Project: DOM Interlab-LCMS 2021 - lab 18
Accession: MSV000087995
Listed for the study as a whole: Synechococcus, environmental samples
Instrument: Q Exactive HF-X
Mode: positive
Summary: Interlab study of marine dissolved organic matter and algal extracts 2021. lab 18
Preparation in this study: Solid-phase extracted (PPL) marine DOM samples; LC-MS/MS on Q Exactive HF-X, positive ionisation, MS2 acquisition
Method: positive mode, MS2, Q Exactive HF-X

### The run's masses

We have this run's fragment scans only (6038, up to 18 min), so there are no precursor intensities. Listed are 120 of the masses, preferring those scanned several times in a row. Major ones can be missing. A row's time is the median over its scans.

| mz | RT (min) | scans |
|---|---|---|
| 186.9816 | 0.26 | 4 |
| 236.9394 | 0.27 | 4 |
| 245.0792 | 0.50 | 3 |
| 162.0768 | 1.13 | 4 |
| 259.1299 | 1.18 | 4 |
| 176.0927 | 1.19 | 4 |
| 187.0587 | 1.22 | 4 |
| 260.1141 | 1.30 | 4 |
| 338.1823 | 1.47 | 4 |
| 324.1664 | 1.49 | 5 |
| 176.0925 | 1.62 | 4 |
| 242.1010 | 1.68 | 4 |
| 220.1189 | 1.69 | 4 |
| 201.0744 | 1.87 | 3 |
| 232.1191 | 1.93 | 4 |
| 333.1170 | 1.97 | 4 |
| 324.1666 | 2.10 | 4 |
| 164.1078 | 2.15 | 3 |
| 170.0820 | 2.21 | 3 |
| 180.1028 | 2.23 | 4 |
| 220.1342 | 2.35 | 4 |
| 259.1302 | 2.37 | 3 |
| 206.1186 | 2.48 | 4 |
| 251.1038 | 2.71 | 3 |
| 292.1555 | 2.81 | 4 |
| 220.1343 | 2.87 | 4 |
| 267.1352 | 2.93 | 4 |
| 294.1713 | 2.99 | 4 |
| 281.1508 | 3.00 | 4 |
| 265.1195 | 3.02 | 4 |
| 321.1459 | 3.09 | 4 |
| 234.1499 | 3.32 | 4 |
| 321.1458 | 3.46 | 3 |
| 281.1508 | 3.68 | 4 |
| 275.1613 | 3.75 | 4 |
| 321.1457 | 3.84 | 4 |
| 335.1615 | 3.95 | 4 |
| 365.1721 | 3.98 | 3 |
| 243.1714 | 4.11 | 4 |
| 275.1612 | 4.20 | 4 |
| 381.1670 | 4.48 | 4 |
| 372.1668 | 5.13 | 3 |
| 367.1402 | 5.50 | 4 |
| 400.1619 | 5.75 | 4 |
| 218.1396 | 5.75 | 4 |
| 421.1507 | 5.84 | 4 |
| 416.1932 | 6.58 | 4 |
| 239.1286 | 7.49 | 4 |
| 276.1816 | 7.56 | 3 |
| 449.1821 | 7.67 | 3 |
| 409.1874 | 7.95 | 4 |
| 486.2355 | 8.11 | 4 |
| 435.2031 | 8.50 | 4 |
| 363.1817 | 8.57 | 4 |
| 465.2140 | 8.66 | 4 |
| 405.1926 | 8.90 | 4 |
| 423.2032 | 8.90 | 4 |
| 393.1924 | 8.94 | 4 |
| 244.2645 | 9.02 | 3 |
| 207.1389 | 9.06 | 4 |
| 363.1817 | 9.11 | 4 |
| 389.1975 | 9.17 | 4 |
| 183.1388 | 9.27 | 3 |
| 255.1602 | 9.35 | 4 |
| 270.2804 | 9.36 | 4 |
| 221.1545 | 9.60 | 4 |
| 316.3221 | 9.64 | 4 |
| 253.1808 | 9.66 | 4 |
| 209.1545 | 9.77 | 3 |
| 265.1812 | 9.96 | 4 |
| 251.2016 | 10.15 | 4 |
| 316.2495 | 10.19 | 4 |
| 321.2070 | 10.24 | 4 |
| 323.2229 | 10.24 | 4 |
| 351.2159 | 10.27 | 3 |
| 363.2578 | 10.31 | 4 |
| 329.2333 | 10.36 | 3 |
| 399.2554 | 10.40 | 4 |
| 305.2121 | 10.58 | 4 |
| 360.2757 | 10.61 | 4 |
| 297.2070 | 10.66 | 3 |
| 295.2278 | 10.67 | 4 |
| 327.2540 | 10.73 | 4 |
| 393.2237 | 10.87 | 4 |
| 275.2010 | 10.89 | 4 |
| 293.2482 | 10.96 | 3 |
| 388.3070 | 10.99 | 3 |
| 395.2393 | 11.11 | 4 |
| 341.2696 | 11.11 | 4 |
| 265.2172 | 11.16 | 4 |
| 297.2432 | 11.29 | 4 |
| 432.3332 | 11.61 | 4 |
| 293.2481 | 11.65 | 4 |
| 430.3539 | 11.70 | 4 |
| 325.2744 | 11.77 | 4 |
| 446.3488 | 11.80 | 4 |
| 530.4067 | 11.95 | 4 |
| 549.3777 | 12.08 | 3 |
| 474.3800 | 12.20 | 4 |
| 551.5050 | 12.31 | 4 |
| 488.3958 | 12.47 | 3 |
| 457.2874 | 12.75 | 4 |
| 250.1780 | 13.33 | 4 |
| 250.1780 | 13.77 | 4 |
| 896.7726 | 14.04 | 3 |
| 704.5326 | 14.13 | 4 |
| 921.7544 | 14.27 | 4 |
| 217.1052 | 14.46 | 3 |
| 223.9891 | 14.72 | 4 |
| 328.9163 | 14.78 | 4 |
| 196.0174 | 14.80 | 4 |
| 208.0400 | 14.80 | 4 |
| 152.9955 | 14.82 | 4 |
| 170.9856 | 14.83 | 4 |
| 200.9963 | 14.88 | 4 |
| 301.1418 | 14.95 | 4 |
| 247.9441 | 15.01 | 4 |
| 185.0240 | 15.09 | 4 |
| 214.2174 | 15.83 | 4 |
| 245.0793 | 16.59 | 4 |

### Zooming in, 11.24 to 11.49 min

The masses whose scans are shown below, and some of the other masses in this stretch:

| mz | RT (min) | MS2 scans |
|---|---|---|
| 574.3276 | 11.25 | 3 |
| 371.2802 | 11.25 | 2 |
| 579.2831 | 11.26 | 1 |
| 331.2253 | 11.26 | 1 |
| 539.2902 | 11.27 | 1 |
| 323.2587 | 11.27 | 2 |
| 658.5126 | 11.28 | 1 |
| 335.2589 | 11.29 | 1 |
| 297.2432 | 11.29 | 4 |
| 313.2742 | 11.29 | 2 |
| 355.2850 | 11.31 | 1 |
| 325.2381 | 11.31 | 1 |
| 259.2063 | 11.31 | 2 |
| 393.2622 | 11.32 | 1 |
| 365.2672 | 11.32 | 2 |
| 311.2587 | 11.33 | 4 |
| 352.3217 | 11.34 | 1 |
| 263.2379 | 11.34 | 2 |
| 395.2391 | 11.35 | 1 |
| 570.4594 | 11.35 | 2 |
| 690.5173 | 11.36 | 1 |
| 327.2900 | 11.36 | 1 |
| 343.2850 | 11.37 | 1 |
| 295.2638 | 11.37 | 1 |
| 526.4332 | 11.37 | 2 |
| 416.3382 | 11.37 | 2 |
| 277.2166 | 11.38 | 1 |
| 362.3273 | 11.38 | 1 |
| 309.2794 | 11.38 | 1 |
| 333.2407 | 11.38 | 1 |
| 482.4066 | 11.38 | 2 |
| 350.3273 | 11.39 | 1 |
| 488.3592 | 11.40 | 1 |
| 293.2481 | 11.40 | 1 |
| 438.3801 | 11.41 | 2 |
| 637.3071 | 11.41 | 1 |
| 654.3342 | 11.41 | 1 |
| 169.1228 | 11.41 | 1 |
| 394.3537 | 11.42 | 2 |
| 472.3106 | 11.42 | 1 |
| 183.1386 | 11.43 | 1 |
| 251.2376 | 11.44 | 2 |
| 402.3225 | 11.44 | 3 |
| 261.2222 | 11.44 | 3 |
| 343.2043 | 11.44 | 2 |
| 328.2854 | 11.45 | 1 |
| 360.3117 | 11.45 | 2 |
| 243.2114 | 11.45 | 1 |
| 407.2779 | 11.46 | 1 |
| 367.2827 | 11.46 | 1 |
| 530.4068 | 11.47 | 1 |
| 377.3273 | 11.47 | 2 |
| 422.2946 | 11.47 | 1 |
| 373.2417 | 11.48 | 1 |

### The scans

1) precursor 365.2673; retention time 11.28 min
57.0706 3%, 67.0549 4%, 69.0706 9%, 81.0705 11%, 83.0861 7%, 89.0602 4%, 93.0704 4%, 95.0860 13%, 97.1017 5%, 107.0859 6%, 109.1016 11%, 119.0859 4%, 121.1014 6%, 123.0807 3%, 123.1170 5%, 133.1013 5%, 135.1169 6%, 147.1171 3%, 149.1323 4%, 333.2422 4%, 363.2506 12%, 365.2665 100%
Best ion formula, uncertain: C20H38NaO4+.
Peak formulas, by exact mass: m/z 57.0706 C4H9+; m/z 67.0549 C5H7+; m/z 69.0706 C5H9+; m/z 81.0705 C6H9+; m/z 83.0861 C6H11+; m/z 93.0704 C7H9+; m/z 95.0860 C7H11+; m/z 97.1017 C7H13+; m/z 107.0859 C8H11+; m/z 109.1016 C8H13+; m/z 119.0859 C9H11+; m/z 121.1014 C9H13+; m/z 123.0807 C8H11O+; m/z 123.1170 C9H15+; m/z 133.1013 C10H13+; m/z 135.1169 C10H15+; m/z 147.1171 C11H15+; m/z 149.1323 C11H17+; m/z 333.2422 C19H34NaO3+ loss of CH4O; m/z 365.2665 C20H38NaO4+ (precursor)

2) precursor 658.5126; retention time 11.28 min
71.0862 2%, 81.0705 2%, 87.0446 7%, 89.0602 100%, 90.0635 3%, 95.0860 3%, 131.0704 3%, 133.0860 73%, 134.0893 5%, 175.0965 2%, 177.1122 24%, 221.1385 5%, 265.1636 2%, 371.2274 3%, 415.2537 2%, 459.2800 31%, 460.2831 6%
Likely formula C33H68O11 ([M+NH4]+, ion C33H72NO11+). Class: Organooxygen compounds.
Possible structures for C33H68O11 [M+NH4]+ (probability): C13-Alcohol-10-ethoxylate, CCCCCCCCCCCCCOCCOCCOCCOCCOCCOCCOCCOCCOCCOCCO, p=23%; CCCCCCCCCCCC(C)OCCOCCOCCOCCOCCOCCOCCOCCOCCOCCO, p=20%; CC(C)CCCCCCCCCCOCCOCCOCCOCCOCCOCCOCCOCCOCCOCCO, p=5%; something else, p=52%
Peak formulas, by exact mass: m/z 87.0446 C4H7O2+; m/z 89.0602 C4H9O2+; m/z 133.0860 C6H13O3+; m/z 177.1122 C8H17O4+; m/z 221.1385 C10H21O5+; m/z 459.2800 C20H43O11+

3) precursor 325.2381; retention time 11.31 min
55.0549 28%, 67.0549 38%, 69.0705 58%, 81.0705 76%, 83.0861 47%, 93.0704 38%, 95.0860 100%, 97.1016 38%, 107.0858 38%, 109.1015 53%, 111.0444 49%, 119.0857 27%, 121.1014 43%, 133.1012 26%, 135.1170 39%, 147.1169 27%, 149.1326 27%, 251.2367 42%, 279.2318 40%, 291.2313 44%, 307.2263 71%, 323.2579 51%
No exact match. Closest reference: FA 18:1;O2 ([M+H-H2O]+ 297.2424), shifted by +27.9949 (+CO). (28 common, 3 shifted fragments) Ion formula C19H33O4+. The formula is firmer than the structure.
Peak formulas, by exact mass: m/z 55.0549 C4H7+; m/z 67.0549 C5H7+; m/z 69.0705 C5H9+; m/z 81.0705 C6H9+; m/z 83.0861 C6H11+; m/z 93.0704 C7H9+; m/z 95.0860 C7H11+; m/z 97.1016 C7H13+; m/z 107.0858 C8H11+; m/z 109.1015 C8H13+; m/z 111.0444 C6H7O2+; m/z 119.0857 C9H11+; m/z 121.1014 C9H13+; m/z 133.1012 C10H13+; m/z 135.1170 C10H15+; m/z 147.1169 C11H15+; m/z 149.1326 C11H17+; m/z 279.2318 C18H31O2+ loss of CH2O2; m/z 307.2263 C19H31O3+ loss of H2O

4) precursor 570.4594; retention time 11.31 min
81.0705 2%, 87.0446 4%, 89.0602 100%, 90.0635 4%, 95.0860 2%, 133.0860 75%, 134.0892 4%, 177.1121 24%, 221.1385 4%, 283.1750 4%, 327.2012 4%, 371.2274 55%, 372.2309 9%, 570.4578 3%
Likely formula C29H60O9 ([M+NH4]+, ion C29H64NO9+). Class: Organooxygen compounds.
Possible structures for C29H60O9 [M+NH4]+ (probability): CCCCCCCCCCCC(C)OCCOCCOCCOCCOCCOCCOCCOCCO, p=26%; CCCCCCCCCCCCCOCCOCCOCCOCCOCCOCCOCCOCCO, p=14%; CCCCCCCCCCC(CC)OCCOCCOCCOCCOCCOCCOCCOCCO (in silico), p=4%; CCCCCCC(CCCCCC)OCCOCCOCCOCCOCCOCCOCCOCCO (in silico), p=3%; something else, p=53%
Peak formulas, by exact mass: m/z 89.0602 C4H9O2+; m/z 133.0860 C6H13O3+; m/z 177.1121 C8H17O4+; m/z 221.1385 C10H21O5+; m/z 283.1750 C12H27O7+; m/z 327.2012 C14H31O8+; m/z 371.2274 C16H35O9+; m/z 570.4578 C29H64NO9+ (precursor)

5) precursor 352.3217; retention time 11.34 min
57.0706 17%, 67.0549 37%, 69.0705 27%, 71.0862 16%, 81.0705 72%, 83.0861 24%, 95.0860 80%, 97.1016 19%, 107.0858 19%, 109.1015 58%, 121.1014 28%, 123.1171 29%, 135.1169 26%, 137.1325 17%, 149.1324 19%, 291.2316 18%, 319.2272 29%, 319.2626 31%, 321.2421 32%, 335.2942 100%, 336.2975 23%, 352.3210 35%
Likely formula C22H38O2 ([M+NH4]+, ion C22H42NO2+). Class: Fatty Acyls.
Peak formulas, by exact mass: m/z 57.0706 C4H9+; m/z 67.0549 C5H7+; m/z 69.0705 C5H9+; m/z 71.0862 C5H11+; m/z 81.0705 C6H9+; m/z 83.0861 C6H11+; m/z 95.0860 C7H11+; m/z 97.1016 C7H13+; m/z 107.0858 C8H11+; m/z 109.1015 C8H13+; m/z 121.1014 C9H13+; m/z 123.1171 C9H15+; m/z 135.1169 C10H15+; m/z 137.1325 C10H17+; m/z 149.1324 C11H17+; m/z 335.2942 C22H39O2+ loss of NH3; m/z 352.3210 C22H42NO2+ (precursor)

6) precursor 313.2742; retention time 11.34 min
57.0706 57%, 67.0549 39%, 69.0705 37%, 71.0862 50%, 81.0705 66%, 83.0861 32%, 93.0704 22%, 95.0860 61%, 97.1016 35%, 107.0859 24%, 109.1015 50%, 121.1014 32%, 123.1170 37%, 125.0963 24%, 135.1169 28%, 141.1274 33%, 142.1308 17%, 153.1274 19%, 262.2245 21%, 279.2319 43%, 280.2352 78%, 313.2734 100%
The ion is C19H37O3+.
Peak formulas, by exact mass: m/z 57.0706 C4H9+; m/z 67.0549 C5H7+; m/z 69.0705 C5H9+; m/z 71.0862 C5H11+; m/z 81.0705 C6H9+; m/z 83.0861 C6H11+; m/z 93.0704 C7H9+; m/z 95.0860 C7H11+; m/z 97.1016 C7H13+; m/z 107.0859 C8H11+; m/z 109.1015 C8H13+; m/z 121.1014 C9H13+; m/z 123.1170 C9H15+; m/z 125.0963 C8H13O+; m/z 135.1169 C10H15+; m/z 141.1274 C9H17O+; m/z 153.1274 C10H17O+; m/z 279.2319 C18H31O2+; m/z 313.2734 C19H37O3+ (precursor)

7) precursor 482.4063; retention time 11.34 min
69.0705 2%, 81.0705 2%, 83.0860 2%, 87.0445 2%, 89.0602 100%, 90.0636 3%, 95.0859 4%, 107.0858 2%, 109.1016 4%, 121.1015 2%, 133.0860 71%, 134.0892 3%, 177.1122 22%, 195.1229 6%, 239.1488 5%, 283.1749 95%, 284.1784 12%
Likely formula C25H52O7 ([M+NH4]+, ion C25H56NO7+). Class: Organooxygen compounds.
Possible structures for C25H52O7 [M+NH4]+ (probability): CCCCCCCCCCCCCOCCOCCOCCOCCOCCOCCO, p=28%; CCCCCCCCCCCC(C)OCCOCCOCCOCCOCCOCCO (in silico), p=6%; something else, p=66%
Peak formulas, by exact mass: m/z 195.1229 C8H19O5+; m/z 239.1488 C10H23O6+; m/z 283.1749 C12H27O7+

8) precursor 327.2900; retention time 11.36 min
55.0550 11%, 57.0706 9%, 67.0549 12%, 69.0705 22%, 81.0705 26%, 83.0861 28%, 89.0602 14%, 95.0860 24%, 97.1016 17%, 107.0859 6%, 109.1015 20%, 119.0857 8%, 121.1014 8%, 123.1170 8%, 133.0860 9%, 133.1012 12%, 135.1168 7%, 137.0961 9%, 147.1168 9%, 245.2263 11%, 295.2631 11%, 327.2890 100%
The ion is C20H39O3+.
Peak formulas, by exact mass: m/z 55.0550 C4H7+; m/z 57.0706 C4H9+; m/z 67.0549 C5H7+; m/z 69.0705 C5H9+; m/z 81.0705 C6H9+; m/z 83.0861 C6H11+; m/z 95.0860 C7H11+; m/z 97.1016 C7H13+; m/z 107.0859 C8H11+; m/z 109.1015 C8H13+; m/z 119.0857 C9H11+; m/z 121.1014 C9H13+; m/z 123.1170 C9H15+; m/z 133.1012 C10H13+; m/z 135.1168 C10H15+; m/z 137.0961 C9H13O+; m/z 147.1168 C11H15+; m/z 245.2263 C18H29+; m/z 295.2631 C19H35O2+ loss of CH4O; m/z 327.2890 C20H39O3+ (precursor)

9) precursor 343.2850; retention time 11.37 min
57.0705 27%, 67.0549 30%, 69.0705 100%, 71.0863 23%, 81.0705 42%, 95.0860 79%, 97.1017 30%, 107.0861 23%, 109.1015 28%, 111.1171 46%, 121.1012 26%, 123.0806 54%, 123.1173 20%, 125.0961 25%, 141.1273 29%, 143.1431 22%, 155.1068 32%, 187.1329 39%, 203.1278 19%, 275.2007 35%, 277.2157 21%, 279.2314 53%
Likely formula C20H38O4 ([M+H]+, ion C20H39O4+).
Peak formulas, by exact mass: m/z 57.0705 C4H9+; m/z 67.0549 C5H7+; m/z 69.0705 C5H9+; m/z 71.0863 C5H11+; m/z 81.0705 C6H9+; m/z 95.0860 C7H11+; m/z 97.1017 C7H13+; m/z 107.0861 C8H11+; m/z 109.1015 C8H13+; m/z 111.1171 C8H15+; m/z 121.1012 C9H13+; m/z 123.0806 C8H11O+; m/z 123.1173 C9H15+; m/z 125.0961 C8H13O+; m/z 141.1273 C9H17O+; m/z 143.1431 C9H19O+; m/z 155.1068 C9H15O2+; m/z 187.1329 C10H19O3+; m/z 203.1278 C10H19O4+; m/z 277.2157 C18H29O2+; m/z 279.2314 C18H31O2+

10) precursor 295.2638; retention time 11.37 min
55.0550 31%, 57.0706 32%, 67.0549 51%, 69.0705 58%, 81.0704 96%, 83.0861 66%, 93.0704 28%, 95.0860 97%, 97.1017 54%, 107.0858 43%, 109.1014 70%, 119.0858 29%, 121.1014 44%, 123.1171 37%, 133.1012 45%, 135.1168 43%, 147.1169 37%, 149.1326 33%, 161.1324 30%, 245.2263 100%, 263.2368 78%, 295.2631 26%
The ion is C19H35O2+. Class: Fatty Acyls.
Peak formulas, by exact mass: m/z 55.0550 C4H7+; m/z 57.0706 C4H9+; m/z 67.0549 C5H7+; m/z 69.0705 C5H9+; m/z 81.0704 C6H9+; m/z 83.0861 C6H11+; m/z 93.0704 C7H9+; m/z 95.0860 C7H11+; m/z 97.1017 C7H13+; m/z 107.0858 C8H11+; m/z 109.1014 C8H13+; m/z 119.0858 C9H11+; m/z 121.1014 C9H13+; m/z 123.1171 C9H15+; m/z 133.1012 C10H13+; m/z 135.1168 C10H15+; m/z 147.1169 C11H15+; m/z 149.1326 C11H17+; m/z 161.1324 C12H17+; m/z 245.2263 C18H29+; m/z 263.2368 C18H31O+ loss of CH4O; m/z 295.2631 C19H35O2+ (precursor)

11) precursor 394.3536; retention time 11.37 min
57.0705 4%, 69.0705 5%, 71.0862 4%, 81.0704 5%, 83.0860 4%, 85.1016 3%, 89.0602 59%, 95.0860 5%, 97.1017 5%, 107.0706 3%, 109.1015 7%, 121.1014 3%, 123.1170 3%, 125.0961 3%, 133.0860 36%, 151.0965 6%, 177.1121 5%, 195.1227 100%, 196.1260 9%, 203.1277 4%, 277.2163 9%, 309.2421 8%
Likely formula C21H44O5 ([M+NH4]+, ion C21H48NO5+). Class: Organooxygen compounds.
Possible structures for C21H44O5 [M+NH4]+ (probability): 2-[2-[2-(2-tridecoxyethoxy)ethoxy]ethoxy]ethanol, CCCCCCCCCCCCCOCCOCCOCCOCCO, p=13%; 2-[2-[2-(2-tridecan-7-yloxyethoxy)ethoxy]ethoxy]ethanol, CCCCCCC(CCCCCC)OCCOCCOCCOCCO, p=6%; CCCCCCCCCCCC(C)OCCOCCOCCOCCO (in silico), p=4%; something else, p=77%
Peak formulas, by exact mass: m/z 57.0705 C4H9+; m/z 69.0705 C5H9+; m/z 71.0862 C5H11+; m/z 81.0704 C6H9+; m/z 83.0860 C6H11+; m/z 95.0860 C7H11+; m/z 97.1017 C7H13+; m/z 109.1015 C8H13+; m/z 151.0965 C6H15O4+; m/z 195.1227 C8H19O5+

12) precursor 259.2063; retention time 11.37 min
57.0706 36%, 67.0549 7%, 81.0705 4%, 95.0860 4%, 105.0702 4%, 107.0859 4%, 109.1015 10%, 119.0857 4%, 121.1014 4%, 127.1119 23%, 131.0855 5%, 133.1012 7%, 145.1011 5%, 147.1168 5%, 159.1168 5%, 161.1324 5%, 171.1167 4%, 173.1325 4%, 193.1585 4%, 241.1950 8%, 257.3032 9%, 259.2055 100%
The ion is C18H27O+.
Peak formulas, by exact mass: m/z 57.0706 C4H9+; m/z 67.0549 C5H7+; m/z 81.0705 C6H9+; m/z 95.0860 C7H11+; m/z 105.0702 C8H9+; m/z 107.0859 C8H11+; m/z 109.1015 C8H13+; m/z 119.0857 C9H11+; m/z 121.1014 C9H13+; m/z 127.1119 C8H15O+; m/z 131.0855 C10H11+; m/z 133.1012 C10H13+; m/z 145.1011 C11H13+; m/z 147.1168 C11H15+; m/z 159.1168 C12H15+; m/z 161.1324 C12H17+ loss of C6H10O; m/z 171.1167 C13H15+ loss of C5H12O; m/z 173.1325 C13H17+ loss of C5H10O; m/z 193.1585 C13H21O+ loss of C5H6; m/z 241.1950 C18H25+ loss of H2O; m/z 259.2055 C18H27O+ (precursor)

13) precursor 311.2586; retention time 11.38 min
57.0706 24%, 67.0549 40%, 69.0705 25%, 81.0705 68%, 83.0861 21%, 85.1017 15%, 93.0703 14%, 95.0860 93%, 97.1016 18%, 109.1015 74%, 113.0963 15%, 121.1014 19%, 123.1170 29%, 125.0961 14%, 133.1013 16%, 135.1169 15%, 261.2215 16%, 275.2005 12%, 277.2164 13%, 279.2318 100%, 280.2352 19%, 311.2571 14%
The ion is C19H35O3+. Class: Fatty Acyls.
Peak formulas, by exact mass: m/z 57.0706 C4H9+; m/z 67.0549 C5H7+; m/z 69.0705 C5H9+; m/z 81.0705 C6H9+; m/z 83.0861 C6H11+; m/z 85.1017 C6H13+; m/z 93.0703 C7H9+; m/z 95.0860 C7H11+; m/z 97.1016 C7H13+; m/z 109.1015 C8H13+; m/z 113.0963 C7H13O+; m/z 121.1014 C9H13+; m/z 123.1170 C9H15+; m/z 125.0961 C8H13O+; m/z 133.1013 C10H13+; m/z 135.1169 C10H15+; m/z 261.2215 C18H29O+; m/z 277.2164 C18H29O2+; m/z 279.2318 C18H31O2+ loss of CH4O; m/z 311.2571 C19H35O3+ (precursor)

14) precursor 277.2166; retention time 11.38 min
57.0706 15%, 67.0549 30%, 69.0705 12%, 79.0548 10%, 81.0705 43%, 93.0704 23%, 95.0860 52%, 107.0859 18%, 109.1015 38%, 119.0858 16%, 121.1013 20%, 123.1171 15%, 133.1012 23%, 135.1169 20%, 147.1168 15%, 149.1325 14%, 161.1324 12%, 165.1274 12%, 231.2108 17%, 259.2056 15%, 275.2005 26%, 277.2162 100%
The ion is C18H29O2+. Class: Fatty Acyls. Possibly formed in the source.
Peak formulas, by exact mass: m/z 57.0706 C4H9+; m/z 67.0549 C5H7+; m/z 69.0705 C5H9+; m/z 79.0548 C6H7+; m/z 81.0705 C6H9+; m/z 93.0704 C7H9+; m/z 95.0860 C7H11+; m/z 107.0859 C8H11+; m/z 109.1015 C8H13+; m/z 119.0858 C9H11+; m/z 121.1013 C9H13+; m/z 123.1171 C9H15+; m/z 133.1012 C10H13+; m/z 135.1169 C10H15+; m/z 147.1168 C11H15+; m/z 149.1325 C11H17+; m/z 161.1324 C12H17+; m/z 165.1274 C11H17O+; m/z 231.2108 C17H27+ loss of CH2O2; m/z 259.2056 C18H27O+ loss of H2O; m/z 277.2162 C18H29O2+ (precursor)

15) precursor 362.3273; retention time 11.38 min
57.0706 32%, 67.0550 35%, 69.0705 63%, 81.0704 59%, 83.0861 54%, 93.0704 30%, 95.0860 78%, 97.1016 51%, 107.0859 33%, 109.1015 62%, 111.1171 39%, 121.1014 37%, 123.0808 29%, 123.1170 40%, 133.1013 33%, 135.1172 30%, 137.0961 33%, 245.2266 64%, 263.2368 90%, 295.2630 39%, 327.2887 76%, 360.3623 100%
Likely formula C20H40O4 ([M+NH4]+, ion C20H44NO4+). Class: Fatty Acyls.
Peak formulas, by exact mass: m/z 57.0706 C4H9+; m/z 67.0550 C5H7+; m/z 69.0705 C5H9+; m/z 81.0704 C6H9+; m/z 83.0861 C6H11+; m/z 93.0704 C7H9+; m/z 95.0860 C7H11+; m/z 97.1016 C7H13+; m/z 107.0859 C8H11+; m/z 109.1015 C8H13+; m/z 111.1171 C8H15+; m/z 121.1014 C9H13+; m/z 123.0808 C8H11O+; m/z 123.1170 C9H15+; m/z 133.1013 C10H13+; m/z 135.1172 C10H15+; m/z 137.0961 C9H13O+; m/z 245.2266 C18H29+; m/z 263.2368 C18H31O+; m/z 295.2630 C19H35O2+; m/z 327.2887 C20H39O3+ loss of H2O + NH3

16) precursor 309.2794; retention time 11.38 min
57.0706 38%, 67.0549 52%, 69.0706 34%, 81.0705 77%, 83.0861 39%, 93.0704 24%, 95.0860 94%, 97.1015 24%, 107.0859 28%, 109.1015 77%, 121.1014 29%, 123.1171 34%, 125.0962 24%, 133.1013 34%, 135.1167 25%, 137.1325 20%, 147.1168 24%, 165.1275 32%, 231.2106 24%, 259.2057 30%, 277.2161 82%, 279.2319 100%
The ion is C20H37O2+.
Peak formulas, by exact mass: m/z 57.0706 C4H9+; m/z 67.0549 C5H7+; m/z 69.0706 C5H9+; m/z 81.0705 C6H9+; m/z 83.0861 C6H11+; m/z 93.0704 C7H9+; m/z 95.0860 C7H11+; m/z 97.1015 C7H13+; m/z 107.0859 C8H11+; m/z 109.1015 C8H13+; m/z 121.1014 C9H13+; m/z 123.1171 C9H15+; m/z 125.0962 C8H13O+; m/z 133.1013 C10H13+; m/z 135.1167 C10H15+; m/z 137.1325 C10H17+; m/z 147.1168 C11H15+; m/z 165.1275 C11H17O+; m/z 231.2106 C17H27+; m/z 279.2319 C18H31O2+ loss of C2H6

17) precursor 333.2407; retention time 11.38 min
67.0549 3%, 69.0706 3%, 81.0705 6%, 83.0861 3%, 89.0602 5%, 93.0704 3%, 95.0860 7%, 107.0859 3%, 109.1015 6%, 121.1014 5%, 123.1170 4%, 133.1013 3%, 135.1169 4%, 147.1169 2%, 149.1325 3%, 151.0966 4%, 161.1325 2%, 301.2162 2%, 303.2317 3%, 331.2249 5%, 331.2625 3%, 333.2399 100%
By mass alone: 161.1325 C12H17+, 149.1325 C11H17+, 147.1169 C11H15+, 135.1169 C10H15+, 133.1013 C10H13+, 123.1170 C9H15+, 121.1014 C9H13+, 109.1015 C8H13+, 107.0859 C8H11+, 95.0860 C7H11+, 93.0704 C7H9+, 89.0602 C4H9O2+, 83.0861 C6H11+, 81.0705 C6H9+, 69.0706 C5H9+, 67.0549 C5H7+. Ranked ion formulas (unconfirmed): C16H33N2O5+ 0.21. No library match.

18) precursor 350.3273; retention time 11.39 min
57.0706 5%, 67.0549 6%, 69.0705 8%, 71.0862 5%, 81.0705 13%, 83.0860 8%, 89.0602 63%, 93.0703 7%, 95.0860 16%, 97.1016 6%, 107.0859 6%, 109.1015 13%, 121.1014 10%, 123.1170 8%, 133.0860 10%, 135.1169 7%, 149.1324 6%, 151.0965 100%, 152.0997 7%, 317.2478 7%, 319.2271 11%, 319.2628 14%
Tentatively 2-[2-(2-tridecoxyethoxy)ethoxy]ethanol, CCCCCCCCCCCCCOCCOCCOCCO or a related isomer (C19H40O4, [M+NH4]+).
Possible structures for C19H40O4 [M+NH4]+ (probability): 2-[2-(2-tridecoxyethoxy)ethoxy]ethanol, CCCCCCCCCCCCCOCCOCCOCCO, p=38%; 2-[2-(2-tridecan-2-yloxyethoxy)ethoxy]ethanol, CCCCCCCCCCCC(C)OCCOCCOCCO, p=5%; 2-[2-[2-(11-methyldodecoxy)ethoxy]ethoxy]ethanol, CC(C)CCCCCCCCCCOCCOCCOCCO, p=4%; something else, p=53%
Peak formulas, by exact mass: m/z 57.0706 C4H9+; m/z 67.0549 C5H7+; m/z 69.0705 C5H9+; m/z 71.0862 C5H11+; m/z 81.0705 C6H9+; m/z 83.0860 C6H11+; m/z 93.0703 C7H9+; m/z 95.0860 C7H11+; m/z 97.1016 C7H13+; m/z 107.0859 C8H11+; m/z 109.1015 C8H13+; m/z 121.1014 C9H13+; m/z 123.1170 C9H15+; m/z 135.1169 C10H15+; m/z 149.1324 C11H17+; m/z 151.0965 C6H15O4+

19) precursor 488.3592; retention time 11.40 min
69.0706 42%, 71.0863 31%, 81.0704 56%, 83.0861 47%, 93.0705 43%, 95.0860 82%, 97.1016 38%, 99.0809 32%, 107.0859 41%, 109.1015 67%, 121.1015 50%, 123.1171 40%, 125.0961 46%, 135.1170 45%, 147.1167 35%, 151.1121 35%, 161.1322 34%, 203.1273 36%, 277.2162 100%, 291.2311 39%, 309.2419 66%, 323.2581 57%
By mass alone: 161.1322 C12H17+, 147.1167 C11H15+, 135.1170 C10H15+, 123.1171 C9H15+, 121.1015 C9H13+, 109.1015 C8H13+, 107.0859 C8H11+, 99.0809 C6H11O+, 97.1016 C7H13+, 95.0860 C7H11+, 93.0705 C7H9+, 83.0861 C6H11+, 81.0704 C6H9+, 71.0863 C5H11+, 69.0706 C5H9+. No formula scored well. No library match. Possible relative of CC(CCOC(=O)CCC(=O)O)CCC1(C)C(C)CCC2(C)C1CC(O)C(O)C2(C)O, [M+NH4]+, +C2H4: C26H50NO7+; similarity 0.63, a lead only.

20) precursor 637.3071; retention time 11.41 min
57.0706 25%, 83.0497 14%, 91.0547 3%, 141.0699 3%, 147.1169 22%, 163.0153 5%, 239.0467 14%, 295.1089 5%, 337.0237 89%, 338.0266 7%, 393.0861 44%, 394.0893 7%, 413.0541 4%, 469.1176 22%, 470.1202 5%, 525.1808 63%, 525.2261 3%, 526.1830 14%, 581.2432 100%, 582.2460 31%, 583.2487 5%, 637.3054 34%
Best ion formula, uncertain: C33H51O8P2+.
Peak formulas, by exact mass: m/z 57.0706 C4H9+; m/z 83.0497 C5H7O+; m/z 147.1169 C11H15+; m/z 163.0153 C5H8O4P+; m/z 239.0467 C11H12O4P+; m/z 337.0237 C11H15O8P2+; m/z 393.0861 C15H23O8P2+; m/z 413.0541 C17H19O8P2+; m/z 469.1176 C21H27O8P2+; m/z 525.1808 C25H35O8P2+; m/z 581.2432 C29H43O8P2+ loss of C4H8; m/z 637.3054 C33H51O8P2+ (precursor)

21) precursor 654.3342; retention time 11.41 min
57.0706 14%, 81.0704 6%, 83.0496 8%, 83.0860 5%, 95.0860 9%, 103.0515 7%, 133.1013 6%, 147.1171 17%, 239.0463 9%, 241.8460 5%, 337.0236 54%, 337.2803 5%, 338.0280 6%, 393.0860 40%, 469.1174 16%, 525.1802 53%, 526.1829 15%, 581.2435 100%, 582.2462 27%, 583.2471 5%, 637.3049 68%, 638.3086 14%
[M+NH4]+ of C33H50O8P2; best candidate, uncertain: CC(C)(C)c1ccc(OP2(=O)OCC3(CO2)COP(=O)(Oc2ccc(C(C)(C)C)cc2C(C)(C)C)OC3)c(C(C)(C)C)c1. A better scan would help confirm this.
Possible structures for C33H50O8P2 [M+NH4]+ (probability): CC(C)(C)c1ccc(OP2(=O)OCC3(CO2)COP(=O)(Oc2ccc(C(C)(C)C)cc2C(C)(C)C)OC3)c(C(C)(C)C)c1, p=60%; something else, p=40%
Peak formulas, by exact mass: m/z 57.0706 C4H9+; m/z 81.0704 C6H9+; m/z 83.0496 C5H7O+; m/z 83.0860 C6H11+; m/z 95.0860 C7H11+; m/z 133.1013 C10H13+; m/z 147.1171 C11H15+; m/z 337.0236 C11H15O8P2+; m/z 393.0860 C15H23O8P2+; m/z 469.1174 C21H27O8P2+; m/z 525.1802 C25H35O8P2+; m/z 581.2435 C29H43O8P2+ loss of C4H11N; m/z 637.3049 C33H51O8P2+ loss of NH3

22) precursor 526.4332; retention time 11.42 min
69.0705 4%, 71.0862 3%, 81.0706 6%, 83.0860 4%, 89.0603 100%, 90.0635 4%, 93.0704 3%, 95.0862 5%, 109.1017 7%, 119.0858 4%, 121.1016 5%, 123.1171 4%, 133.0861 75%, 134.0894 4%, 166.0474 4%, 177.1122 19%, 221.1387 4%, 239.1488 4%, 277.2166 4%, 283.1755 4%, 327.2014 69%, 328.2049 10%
Likely formula C27H56O8 ([M+NH4]+, ion C27H60NO8+). Class: Organooxygen compounds.
Possible structures for C27H56O8 [M+NH4]+ (probability): CCCCCCCCCCCCCOCCOCCOCCOCCOCCOCCOCCO, p=19%; CCCCCCCCCCCC(C)OCCOCCOCCOCCOCCOCCOCCO (in silico), p=10%; something else, p=71%
Peak formulas, by exact mass: m/z 81.0706 C6H9+; m/z 95.0862 C7H11+; m/z 109.1017 C8H13+; m/z 121.1016 C9H13+; m/z 283.1755 C12H27O7+; m/z 327.2014 C14H31O8+

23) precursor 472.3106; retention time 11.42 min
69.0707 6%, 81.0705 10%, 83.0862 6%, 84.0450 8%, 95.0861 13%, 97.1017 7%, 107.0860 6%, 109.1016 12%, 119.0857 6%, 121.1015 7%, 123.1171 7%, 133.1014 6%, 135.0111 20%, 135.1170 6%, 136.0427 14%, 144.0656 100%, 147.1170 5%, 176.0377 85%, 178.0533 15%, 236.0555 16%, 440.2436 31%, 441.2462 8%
Likely formula C25H45NO5S ([M+H]+, ion C25H46NO5S+).
Peak formulas, by exact mass: m/z 69.0707 C5H9+; m/z 81.0705 C6H9+; m/z 83.0862 C6H11+; m/z 84.0450 C4H6NO+; m/z 95.0861 C7H11+; m/z 97.1017 C7H13+; m/z 107.0860 C8H11+; m/z 109.1016 C8H13+; m/z 119.0857 C9H11+; m/z 121.1015 C9H13+; m/z 123.1171 C9H15+; m/z 133.1014 C10H13+; m/z 135.0111 C4H7O3S+; m/z 135.1170 C10H15+; m/z 136.0427 C4H10NO2S+; m/z 144.0656 C6H10NO3+; m/z 147.1170 C11H15+; m/z 176.0377 C6H10NO3S+; m/z 178.0533 C6H12NO3S+

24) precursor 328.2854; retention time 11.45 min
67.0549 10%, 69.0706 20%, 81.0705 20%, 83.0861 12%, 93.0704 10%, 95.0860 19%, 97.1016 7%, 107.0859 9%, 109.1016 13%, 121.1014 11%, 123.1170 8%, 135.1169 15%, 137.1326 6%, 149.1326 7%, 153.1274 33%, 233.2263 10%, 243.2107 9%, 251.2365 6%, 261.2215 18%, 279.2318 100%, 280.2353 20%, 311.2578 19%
Tentatively the lipid FA 18:2;O methyl ester (C19H34O3, [M+NH4]+).
Peak formulas, by exact mass: m/z 67.0549 C5H7+; m/z 69.0706 C5H9+; m/z 81.0705 C6H9+; m/z 83.0861 C6H11+; m/z 93.0704 C7H9+; m/z 95.0860 C7H11+; m/z 97.1016 C7H13+; m/z 107.0859 C8H11+; m/z 109.1016 C8H13+; m/z 121.1014 C9H13+; m/z 123.1170 C9H15+; m/z 135.1169 C10H15+; m/z 137.1326 C10H17+; m/z 149.1326 C11H17+; m/z 153.1274 C10H17O+; m/z 233.2263 C17H29+; m/z 243.2107 C18H27+; m/z 251.2365 C17H31O+ loss of C2H7NO2; m/z 261.2215 C18H29O+; m/z 279.2318 C18H31O2+; m/z 311.2578 C19H35O3+ loss of NH3

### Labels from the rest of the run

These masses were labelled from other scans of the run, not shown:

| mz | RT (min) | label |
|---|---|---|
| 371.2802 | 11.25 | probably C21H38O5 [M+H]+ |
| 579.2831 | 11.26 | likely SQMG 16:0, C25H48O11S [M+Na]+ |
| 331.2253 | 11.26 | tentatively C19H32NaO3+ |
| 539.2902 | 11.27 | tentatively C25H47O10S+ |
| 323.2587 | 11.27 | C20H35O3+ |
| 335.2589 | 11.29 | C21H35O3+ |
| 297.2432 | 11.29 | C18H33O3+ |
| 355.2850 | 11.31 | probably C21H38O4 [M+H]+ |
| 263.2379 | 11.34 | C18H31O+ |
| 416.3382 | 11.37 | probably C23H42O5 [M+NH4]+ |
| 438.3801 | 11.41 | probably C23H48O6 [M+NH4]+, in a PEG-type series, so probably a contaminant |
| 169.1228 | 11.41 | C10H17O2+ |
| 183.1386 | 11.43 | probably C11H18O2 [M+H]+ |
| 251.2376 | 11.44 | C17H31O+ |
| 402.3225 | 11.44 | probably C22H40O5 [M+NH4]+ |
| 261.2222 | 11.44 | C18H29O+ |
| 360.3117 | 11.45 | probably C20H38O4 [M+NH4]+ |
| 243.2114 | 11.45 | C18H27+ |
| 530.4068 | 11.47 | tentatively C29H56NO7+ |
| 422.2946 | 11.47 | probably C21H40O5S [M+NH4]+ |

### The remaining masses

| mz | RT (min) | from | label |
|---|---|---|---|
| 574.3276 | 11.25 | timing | probably [M+NH4]+ of the molecule that gives 579.2831 (likely SQMG 16:0) |
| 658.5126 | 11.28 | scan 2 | probably C33H68O11 [M+NH4]+ |
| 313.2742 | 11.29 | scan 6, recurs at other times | C19H37O3+ (perhaps background, or a peak's tail) |
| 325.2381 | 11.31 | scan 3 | C19H33O4+ |
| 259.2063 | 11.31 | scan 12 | C18H27O+ |
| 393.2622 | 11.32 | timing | probably [M+Na]+ of the molecule that gives 371.2802 (C21H38O5) |
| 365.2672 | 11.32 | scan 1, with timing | probably [M+Na]+ of the molecule that gives 343.2850 (C20H38O4) |
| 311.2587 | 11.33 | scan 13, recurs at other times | C19H35O3+ (perhaps background, or a peak's tail) |
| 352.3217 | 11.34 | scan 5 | probably C22H38O2 [M+NH4]+ |
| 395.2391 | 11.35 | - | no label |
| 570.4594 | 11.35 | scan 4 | probably C29H60O9 [M+NH4]+, in a PEG-type series, so probably a contaminant |
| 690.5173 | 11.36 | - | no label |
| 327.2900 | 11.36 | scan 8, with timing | probably [M+H-H2O]+ of the molecule that gives 362.3273 (C20H40O4) |
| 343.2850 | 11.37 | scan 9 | probably C20H38O4 [M+H]+ |
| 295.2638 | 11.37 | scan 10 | C19H35O2+ |
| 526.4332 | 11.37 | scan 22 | probably C27H56O8 [M+NH4]+, in a PEG-type series, so probably a contaminant |
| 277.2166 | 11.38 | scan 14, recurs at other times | C18H29O2+ (perhaps background, or a peak's tail) |
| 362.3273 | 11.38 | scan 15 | probably C20H40O4 [M+NH4]+ |
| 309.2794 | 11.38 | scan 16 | C20H37O2+ |
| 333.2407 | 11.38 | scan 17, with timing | probably [M+Na]+ of the molecule that gives 328.2854 (tentatively FA 18:2;O methyl ester) |
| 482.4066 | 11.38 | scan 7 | probably C25H52O7 [M+NH4]+, in a PEG-type series, so probably a contaminant |
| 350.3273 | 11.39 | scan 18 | tentatively 2-[2-(2-tridecoxyethoxy)ethoxy]ethanol or an isomer, C19H40O4 [M+NH4]+, usually a lab contaminant |
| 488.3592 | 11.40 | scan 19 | no label |
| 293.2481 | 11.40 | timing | probably [M+H-H2O]+ of the molecule that gives 328.2854 (tentatively FA 18:2;O methyl ester) |
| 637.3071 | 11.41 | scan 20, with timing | probably [M+H]+ of the molecule that gives 654.3342 (C33H50O8P2), usually a lab contaminant |
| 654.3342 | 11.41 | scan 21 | tentatively CC(C)(C)c1ccc(OP2(=O)OCC3(CO2)COP(=O)(Oc2ccc(C(C)(C)C)cc2C(C)(C)C)OC3)c(C(C)(C)C)c1, C33H50O8P2 [M+NH4]+, usually a lab contaminant |
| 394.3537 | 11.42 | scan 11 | probably C21H44O5 [M+NH4]+, in a PEG-type series, so probably a contaminant |
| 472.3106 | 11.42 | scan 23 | probably C25H45NO5S [M+H]+ |
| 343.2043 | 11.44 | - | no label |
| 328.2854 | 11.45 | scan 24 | tentatively FA 18:2;O methyl ester, C19H34O3 [M+NH4]+ |
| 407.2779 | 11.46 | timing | probably [M+Na]+ of the molecule that gives 402.3225 (C22H40O5) |
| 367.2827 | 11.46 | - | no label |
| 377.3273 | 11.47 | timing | probably [M+H]+ of the molecule that gives 394.3537 (C21H44O5), in a PEG-type series, so probably a contaminant |
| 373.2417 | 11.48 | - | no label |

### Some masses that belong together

- At 11.25 min, 2 masses probably come from one molecule, C21H38O5: 371.2802 [M+H]+ and 393.2622 [M+Na]+.
- At 11.26 min, 2 masses probably come from one molecule, likely SQMG 16:0 (C25H48O11S): 579.2831 [M+Na]+ and 574.3276 [M+NH4]+.
- At 11.37 min, 2 masses probably come from one molecule, C20H38O4: 343.2850 [M+H]+ and 365.2672 [M+Na]+.
- At 11.38 min, 2 masses probably come from one molecule, C20H40O4: 362.3273 [M+NH4]+ and 327.2900 [M+H-H2O]+.
- At 11.41 min, 2 masses probably come from one molecule, tentatively CC(C)(C)c1ccc(OP2(=O)OCC3(CO2)COP(=O)(Oc2ccc(C(C)(C)C)cc2C(C)(C)C)OC3)c(C(C)(C)C)c1 (C33H50O8P2), usually a lab contaminant: 654.3342 [M+NH4]+ and 637.3071 [M+H]+.
- At 11.42 min, 2 masses probably come from one molecule, C21H44O5, in a PEG-type series, so probably a contaminant: 394.3537 [M+NH4]+ and 377.3273 [M+H]+.
- At 11.44 min, 2 masses probably come from one molecule, C22H40O5: 402.3225 [M+NH4]+ and 407.2779 [M+Na]+.
- At 11.45 min, 3 masses probably come from one molecule, tentatively FA 18:2;O methyl ester (C19H34O3): 328.2854 [M+NH4]+, 333.2407 [M+Na]+ and 293.2481 [M+H-H2O]+.